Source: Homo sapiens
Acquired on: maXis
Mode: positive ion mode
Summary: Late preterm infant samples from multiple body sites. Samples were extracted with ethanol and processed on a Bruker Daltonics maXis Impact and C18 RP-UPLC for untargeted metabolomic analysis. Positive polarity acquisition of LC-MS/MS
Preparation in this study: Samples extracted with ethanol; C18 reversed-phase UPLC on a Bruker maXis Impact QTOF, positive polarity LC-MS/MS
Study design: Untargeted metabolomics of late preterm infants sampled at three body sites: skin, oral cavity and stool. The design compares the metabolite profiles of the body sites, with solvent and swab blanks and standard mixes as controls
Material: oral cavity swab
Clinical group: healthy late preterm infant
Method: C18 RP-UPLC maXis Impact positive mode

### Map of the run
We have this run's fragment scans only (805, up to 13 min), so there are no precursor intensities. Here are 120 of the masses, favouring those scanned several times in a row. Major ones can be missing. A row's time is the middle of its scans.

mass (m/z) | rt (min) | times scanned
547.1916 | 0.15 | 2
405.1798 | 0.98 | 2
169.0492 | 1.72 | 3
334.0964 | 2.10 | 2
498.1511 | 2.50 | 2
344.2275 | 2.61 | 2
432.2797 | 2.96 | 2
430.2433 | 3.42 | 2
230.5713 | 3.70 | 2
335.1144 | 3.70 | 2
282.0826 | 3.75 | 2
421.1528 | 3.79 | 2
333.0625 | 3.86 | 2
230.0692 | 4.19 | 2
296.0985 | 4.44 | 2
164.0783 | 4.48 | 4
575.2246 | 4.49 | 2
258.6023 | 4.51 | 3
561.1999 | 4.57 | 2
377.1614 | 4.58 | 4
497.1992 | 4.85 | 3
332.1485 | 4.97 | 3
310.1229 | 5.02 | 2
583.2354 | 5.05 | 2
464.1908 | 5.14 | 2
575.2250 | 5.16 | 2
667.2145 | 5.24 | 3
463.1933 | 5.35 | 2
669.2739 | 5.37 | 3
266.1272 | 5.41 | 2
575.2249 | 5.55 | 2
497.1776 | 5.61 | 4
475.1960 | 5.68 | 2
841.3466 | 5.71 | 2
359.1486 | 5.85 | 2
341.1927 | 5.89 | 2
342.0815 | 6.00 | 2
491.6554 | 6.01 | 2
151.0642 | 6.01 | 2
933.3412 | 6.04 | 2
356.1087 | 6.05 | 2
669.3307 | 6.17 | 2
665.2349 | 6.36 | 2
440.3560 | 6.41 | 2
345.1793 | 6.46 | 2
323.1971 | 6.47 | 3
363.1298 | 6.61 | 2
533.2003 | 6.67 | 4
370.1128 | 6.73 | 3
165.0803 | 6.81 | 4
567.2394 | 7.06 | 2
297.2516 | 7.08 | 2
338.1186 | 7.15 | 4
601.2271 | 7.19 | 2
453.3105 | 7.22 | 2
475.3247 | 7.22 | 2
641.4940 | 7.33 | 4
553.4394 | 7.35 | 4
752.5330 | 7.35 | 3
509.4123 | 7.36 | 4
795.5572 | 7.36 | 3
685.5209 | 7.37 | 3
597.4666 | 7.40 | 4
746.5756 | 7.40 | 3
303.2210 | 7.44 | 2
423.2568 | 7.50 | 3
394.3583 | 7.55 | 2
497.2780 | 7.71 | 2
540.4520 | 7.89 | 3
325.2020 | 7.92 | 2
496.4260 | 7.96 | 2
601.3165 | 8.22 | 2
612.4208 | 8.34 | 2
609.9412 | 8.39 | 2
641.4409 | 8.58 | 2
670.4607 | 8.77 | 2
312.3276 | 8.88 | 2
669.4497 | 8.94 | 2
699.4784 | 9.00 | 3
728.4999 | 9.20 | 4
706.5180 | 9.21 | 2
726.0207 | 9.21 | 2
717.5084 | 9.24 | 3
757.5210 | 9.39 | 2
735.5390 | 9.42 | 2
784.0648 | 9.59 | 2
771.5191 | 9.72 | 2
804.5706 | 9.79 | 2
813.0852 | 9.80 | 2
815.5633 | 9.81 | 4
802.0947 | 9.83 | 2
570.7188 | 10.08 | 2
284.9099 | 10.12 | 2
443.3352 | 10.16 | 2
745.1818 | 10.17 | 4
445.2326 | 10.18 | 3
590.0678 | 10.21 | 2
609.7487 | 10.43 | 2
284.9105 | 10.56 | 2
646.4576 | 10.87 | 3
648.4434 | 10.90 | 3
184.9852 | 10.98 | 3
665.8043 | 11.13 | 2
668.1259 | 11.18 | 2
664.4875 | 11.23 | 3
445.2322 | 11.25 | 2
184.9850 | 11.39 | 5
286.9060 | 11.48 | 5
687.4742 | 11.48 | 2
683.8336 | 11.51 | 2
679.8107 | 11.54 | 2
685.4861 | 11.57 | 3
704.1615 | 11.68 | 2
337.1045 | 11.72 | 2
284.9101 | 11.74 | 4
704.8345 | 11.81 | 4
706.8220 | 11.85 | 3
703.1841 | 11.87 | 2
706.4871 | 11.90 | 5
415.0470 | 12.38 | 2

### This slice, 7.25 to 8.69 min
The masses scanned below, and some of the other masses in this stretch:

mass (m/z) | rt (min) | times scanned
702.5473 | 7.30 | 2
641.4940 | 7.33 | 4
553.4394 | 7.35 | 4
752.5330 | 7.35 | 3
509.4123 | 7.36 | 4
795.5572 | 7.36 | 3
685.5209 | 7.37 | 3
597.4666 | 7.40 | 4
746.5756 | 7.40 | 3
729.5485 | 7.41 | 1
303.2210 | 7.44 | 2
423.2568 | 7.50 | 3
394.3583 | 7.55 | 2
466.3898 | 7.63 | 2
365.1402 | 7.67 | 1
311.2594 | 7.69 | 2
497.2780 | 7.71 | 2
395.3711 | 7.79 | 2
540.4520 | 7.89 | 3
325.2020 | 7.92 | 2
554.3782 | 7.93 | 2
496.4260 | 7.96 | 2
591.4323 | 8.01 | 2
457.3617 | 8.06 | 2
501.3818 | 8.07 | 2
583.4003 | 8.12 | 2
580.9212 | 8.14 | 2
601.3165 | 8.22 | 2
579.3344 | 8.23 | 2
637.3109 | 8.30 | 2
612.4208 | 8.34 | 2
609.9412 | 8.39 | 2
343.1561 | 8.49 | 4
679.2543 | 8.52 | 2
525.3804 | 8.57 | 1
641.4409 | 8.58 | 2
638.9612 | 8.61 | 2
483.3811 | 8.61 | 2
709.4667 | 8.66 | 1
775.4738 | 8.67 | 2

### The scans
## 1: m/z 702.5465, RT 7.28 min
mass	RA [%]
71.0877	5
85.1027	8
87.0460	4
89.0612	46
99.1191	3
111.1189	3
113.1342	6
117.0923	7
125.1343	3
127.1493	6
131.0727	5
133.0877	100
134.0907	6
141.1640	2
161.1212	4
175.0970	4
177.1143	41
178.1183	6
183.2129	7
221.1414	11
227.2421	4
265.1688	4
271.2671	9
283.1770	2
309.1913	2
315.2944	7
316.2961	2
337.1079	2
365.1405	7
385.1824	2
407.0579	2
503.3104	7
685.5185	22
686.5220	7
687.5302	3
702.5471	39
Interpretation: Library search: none. No confident formula. Neutral losses: NH3 to 685.5185. Fragments with one fitting formula: 127.1493 C9H19+, 113.1342 C8H17+, 89.0612 C4H9O2+, 85.1027 C6H13+. Possible markers: 89.0612 (polyethylene glycol unit).

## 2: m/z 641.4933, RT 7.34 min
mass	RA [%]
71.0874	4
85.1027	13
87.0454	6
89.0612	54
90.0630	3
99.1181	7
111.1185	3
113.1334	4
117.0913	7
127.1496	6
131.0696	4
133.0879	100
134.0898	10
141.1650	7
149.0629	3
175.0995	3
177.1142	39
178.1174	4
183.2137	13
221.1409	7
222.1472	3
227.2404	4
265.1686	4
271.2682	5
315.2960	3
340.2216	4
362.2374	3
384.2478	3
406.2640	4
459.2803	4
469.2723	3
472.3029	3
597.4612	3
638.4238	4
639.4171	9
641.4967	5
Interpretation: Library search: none. No confident formula. Fragments with one fitting formula: 141.1650 C10H21+, 127.1496 C9H19+, 99.1181 C7H15+, 89.0612 C4H9O2+, 87.0454 C4H7O2+, 85.1027 C6H13+. Possible markers: 89.0612 (polyethylene glycol unit).

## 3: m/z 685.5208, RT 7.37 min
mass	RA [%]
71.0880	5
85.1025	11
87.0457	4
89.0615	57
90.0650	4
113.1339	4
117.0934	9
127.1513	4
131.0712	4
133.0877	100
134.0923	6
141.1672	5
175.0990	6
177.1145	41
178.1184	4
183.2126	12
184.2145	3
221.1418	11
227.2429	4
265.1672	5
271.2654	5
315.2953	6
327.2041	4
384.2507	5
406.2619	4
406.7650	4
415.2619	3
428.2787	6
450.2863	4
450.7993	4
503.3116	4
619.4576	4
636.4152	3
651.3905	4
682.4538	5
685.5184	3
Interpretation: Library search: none. No confident formula. Fragments with one fitting formula: 89.0615 C4H9O2+, 85.1025 C6H13+. Possible markers: 89.0615 (polyethylene glycol unit).

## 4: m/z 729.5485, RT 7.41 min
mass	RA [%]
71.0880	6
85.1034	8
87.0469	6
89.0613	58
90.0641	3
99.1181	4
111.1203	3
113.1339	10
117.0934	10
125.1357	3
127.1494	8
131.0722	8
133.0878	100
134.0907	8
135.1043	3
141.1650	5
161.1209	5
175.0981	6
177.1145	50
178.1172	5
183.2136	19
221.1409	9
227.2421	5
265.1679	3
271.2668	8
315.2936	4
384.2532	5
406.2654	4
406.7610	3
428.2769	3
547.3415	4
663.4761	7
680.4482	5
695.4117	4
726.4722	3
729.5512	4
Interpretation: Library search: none. No confident formula. Fragments with one fitting formula: 141.1650 C10H21+, 127.1494 C9H19+, 113.1339 C8H17+, 89.0613 C4H9O2+. Possible markers: 89.0613 (polyethylene glycol unit).

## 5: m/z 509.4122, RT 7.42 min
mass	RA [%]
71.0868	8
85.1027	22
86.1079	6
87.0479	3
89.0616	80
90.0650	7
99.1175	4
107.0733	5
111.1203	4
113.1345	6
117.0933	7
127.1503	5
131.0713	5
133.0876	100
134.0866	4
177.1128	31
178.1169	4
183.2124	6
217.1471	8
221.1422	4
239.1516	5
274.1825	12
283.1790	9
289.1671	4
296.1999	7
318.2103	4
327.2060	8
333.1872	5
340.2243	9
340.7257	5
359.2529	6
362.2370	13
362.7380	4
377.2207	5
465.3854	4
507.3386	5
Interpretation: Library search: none. No confident formula. Fragments with one fitting formula: 113.1345 C8H17+, 89.0616 C4H9O2+, 85.1027 C6H13+, 71.0868 C5H11+. Possible markers: 89.0616 (polyethylene glycol unit).

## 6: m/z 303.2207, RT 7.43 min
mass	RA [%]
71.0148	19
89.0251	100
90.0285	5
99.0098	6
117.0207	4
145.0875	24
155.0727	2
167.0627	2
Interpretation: Ion C16H31O5+, likely [M+H]+ of C16H30O5; structure open. This scan alone may not settle the call. Confidence 0.84.
Peak assignments:
145.0875 = C7H13O3+
89.0251 = C3H5O3+
Structure candidates for C16H30O5 [M+H]+, most likely first:
dibutyl 2-butoxybutanedioate, CCCCOC(=O)CC(OCCCC)C(=O)OCCCC, p=0.47
bis(2-methylpropyl) 2-(2-methylpropoxy)butanedioate, CC(C)COC(=O)CC(OCC(C)C)C(=O)OCC(C)C, p=0.08
other, p=0.45

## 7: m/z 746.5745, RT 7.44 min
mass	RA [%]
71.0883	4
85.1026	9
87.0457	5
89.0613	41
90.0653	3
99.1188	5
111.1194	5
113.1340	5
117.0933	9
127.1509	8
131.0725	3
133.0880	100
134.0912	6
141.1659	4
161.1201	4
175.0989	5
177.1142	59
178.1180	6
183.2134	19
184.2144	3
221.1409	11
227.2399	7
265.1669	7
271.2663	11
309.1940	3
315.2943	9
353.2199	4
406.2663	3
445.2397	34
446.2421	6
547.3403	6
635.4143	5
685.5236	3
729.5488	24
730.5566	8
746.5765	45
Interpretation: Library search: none. No confident formula. Neutral losses: NH3 to 729.5488. Fragments with one fitting formula: 89.0613 C4H9O2+, 87.0457 C4H7O2+, 85.1026 C6H13+. Possible markers: 89.0613 (polyethylene glycol unit).

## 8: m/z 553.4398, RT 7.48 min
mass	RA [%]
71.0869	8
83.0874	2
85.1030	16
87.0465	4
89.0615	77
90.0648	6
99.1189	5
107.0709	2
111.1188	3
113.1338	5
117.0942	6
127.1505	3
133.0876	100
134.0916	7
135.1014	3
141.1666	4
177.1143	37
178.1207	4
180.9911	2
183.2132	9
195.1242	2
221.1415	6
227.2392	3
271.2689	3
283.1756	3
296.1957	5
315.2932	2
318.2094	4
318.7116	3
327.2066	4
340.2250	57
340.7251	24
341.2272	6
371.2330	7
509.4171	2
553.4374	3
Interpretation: Best ion formula, uncertain: C28H61N2O8+. This ion alone may not settle the call. Confidence 0.81.
Peak assignments:
553.4374 = C28H61N2O8+ (precursor)
183.2132 = C13H27+
113.1338 = C8H17+
85.1030 = C6H13+
71.0869 = C5H11+

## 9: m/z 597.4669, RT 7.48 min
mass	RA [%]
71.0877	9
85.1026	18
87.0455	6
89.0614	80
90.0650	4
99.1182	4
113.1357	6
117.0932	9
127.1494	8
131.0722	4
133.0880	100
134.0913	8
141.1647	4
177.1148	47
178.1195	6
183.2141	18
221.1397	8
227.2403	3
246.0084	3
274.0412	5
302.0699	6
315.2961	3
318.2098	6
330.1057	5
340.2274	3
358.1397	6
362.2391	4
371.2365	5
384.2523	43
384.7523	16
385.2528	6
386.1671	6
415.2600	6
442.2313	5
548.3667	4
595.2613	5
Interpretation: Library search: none. No confident formula. Fragments with one fitting formula: 127.1494 C9H19+, 89.0614 C4H9O2+, 87.0455 C4H7O2+, 85.1026 C6H13+. Possible markers: 89.0614 (polyethylene glycol unit).

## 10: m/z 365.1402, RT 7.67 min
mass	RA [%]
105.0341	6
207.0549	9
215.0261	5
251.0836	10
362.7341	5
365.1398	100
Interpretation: Best ion formula, uncertain: C20H22NaO5+. This scan alone may not settle the call.

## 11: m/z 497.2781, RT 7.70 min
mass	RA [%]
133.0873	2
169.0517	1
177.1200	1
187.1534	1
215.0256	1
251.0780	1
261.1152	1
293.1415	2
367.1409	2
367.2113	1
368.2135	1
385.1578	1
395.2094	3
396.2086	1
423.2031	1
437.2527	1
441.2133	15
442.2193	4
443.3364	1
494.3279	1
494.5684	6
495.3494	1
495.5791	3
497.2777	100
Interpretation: Best ion formula, uncertain: C24H42NaO9+. This scan alone may not settle the call. Confidence 0.67.
Peak assignments:
497.2777 = C24H42NaO9+ (precursor)
441.2133 = C20H34NaO9+ loss of C4H8
437.2527 = C22H38NaO7+ loss of C2H4O2
423.2031 = C20H32NaO8+ loss of C4H10O
367.1409 = C16H24NaO8+
261.1152 = C15H17O4+
251.0780 = C9H15O8+
169.0517 = C8H9O4+
133.0873 = C6H13O3+

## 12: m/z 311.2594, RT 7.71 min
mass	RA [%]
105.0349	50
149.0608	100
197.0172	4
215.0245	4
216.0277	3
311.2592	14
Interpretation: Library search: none. Candidate ion formulas, none certain: C19H35O3+, score 0.61.

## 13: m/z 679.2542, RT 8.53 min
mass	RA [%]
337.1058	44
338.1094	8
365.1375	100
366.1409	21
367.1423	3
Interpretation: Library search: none. Candidate ion formulas, none certain: C40H39O10+, score 0.20.

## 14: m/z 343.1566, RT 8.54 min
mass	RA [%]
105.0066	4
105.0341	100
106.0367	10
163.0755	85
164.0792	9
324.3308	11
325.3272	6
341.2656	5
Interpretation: [M+H]+ of C20H22O5; best candidate, uncertain: Di(propylene glycol) dibenzoate, CC(COCC(C)OC(=O)c1ccccc1)OC(=O)c1ccccc1. Confidence 0.60. Class: Benzene and substituted derivatives.
Peak assignments:
163.0755 = C10H11O2+
105.0341 = C7H5O+
Structure candidates for C20H22O5 [M+H]+, most likely first:
Di(propylene glycol) dibenzoate, CC(COCC(C)OC(=O)c1ccccc1)OC(=O)c1ccccc1, p=0.60
2-(2-benzoyloxypropoxy)propyl benzoate, CC(COC(=O)c1ccccc1)OCC(C)OC(=O)c1ccccc1, p=0.11
3-(3-benzoyloxypropoxy)propyl benzoate, O=C(OCCCOCCCOC(=O)c1ccccc1)c1ccccc1, p=0.10
2-(1-benzoyloxypropan-2-yloxy)propyl benzoate, CC(COC(=O)c1ccccc1)OC(C)COC(=O)c1ccccc1, p=0.09
other, p=0.10

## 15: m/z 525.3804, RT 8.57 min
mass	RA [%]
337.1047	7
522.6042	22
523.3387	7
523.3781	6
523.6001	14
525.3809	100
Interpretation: Best ion formula, uncertain: C28H54NaO7+. This scan alone may not settle the call.

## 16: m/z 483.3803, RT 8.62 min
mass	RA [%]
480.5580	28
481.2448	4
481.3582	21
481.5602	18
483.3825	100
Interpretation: The ion is C30H52NaO3+. This scan alone may not settle the call.

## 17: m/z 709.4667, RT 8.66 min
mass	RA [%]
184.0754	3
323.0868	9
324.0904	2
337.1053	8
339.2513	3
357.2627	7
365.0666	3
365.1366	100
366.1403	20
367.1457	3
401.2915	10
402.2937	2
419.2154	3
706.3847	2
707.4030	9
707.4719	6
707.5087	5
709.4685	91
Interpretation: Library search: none. Candidate ion formulas, none certain: C43H65O8+, score 0.12.

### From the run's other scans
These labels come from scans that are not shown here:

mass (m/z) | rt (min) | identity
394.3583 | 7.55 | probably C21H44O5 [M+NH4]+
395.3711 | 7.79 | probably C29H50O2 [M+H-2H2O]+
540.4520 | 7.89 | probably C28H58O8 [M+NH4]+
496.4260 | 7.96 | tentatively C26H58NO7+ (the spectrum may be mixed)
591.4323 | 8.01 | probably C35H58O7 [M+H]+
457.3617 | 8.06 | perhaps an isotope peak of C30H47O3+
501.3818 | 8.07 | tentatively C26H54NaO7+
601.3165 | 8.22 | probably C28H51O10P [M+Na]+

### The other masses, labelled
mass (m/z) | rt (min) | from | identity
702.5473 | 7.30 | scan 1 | unlabelled
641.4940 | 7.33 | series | likely a PEG-type polymer or detergent, in a series with steps of C2H4O
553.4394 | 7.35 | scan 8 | tentatively C28H61N2O8+
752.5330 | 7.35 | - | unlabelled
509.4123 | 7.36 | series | likely a PEG-type polymer or detergent, in a series with steps of C2H4O
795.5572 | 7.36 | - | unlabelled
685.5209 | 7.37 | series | likely a PEG-type polymer or detergent, in a series with steps of C2H4O
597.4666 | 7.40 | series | likely a PEG-type polymer or detergent, in a series with steps of C2H4O
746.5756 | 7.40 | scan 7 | unlabelled
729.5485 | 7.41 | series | likely a PEG-type polymer or detergent, in a series with steps of C2H4O
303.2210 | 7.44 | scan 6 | probably C16H30O5 [M+H]+
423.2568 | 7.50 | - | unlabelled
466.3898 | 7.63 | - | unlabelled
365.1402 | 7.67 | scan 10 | tentatively C20H22NaO5+
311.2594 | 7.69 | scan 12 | unlabelled
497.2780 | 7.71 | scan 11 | tentatively C24H42NaO9+
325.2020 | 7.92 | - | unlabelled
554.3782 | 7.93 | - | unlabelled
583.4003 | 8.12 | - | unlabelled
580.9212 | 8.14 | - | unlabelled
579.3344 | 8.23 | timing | probably [M+H]+ of the molecule that gives 601.3165 (C28H51O10P)
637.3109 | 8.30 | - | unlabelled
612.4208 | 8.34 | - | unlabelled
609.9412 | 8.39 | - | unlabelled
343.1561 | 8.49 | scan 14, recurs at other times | tentatively Di(propylene glycol) dibenzoate, C20H22O5 [M+H]+, usually a lab contaminant (perhaps background, or a peak's tail)
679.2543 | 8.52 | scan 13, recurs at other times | unlabelled (perhaps background, or a peak's tail)
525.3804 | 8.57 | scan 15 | tentatively C28H54NaO7+
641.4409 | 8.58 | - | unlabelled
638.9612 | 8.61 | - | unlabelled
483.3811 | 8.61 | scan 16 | probably C30H52NaO3+
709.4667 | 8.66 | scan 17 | unlabelled
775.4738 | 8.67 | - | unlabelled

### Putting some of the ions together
- At 8.22 min, 2 masses probably come from one molecule, C28H51O10P: 601.3165 [M+Na]+ and 579.3344 [M+H]+.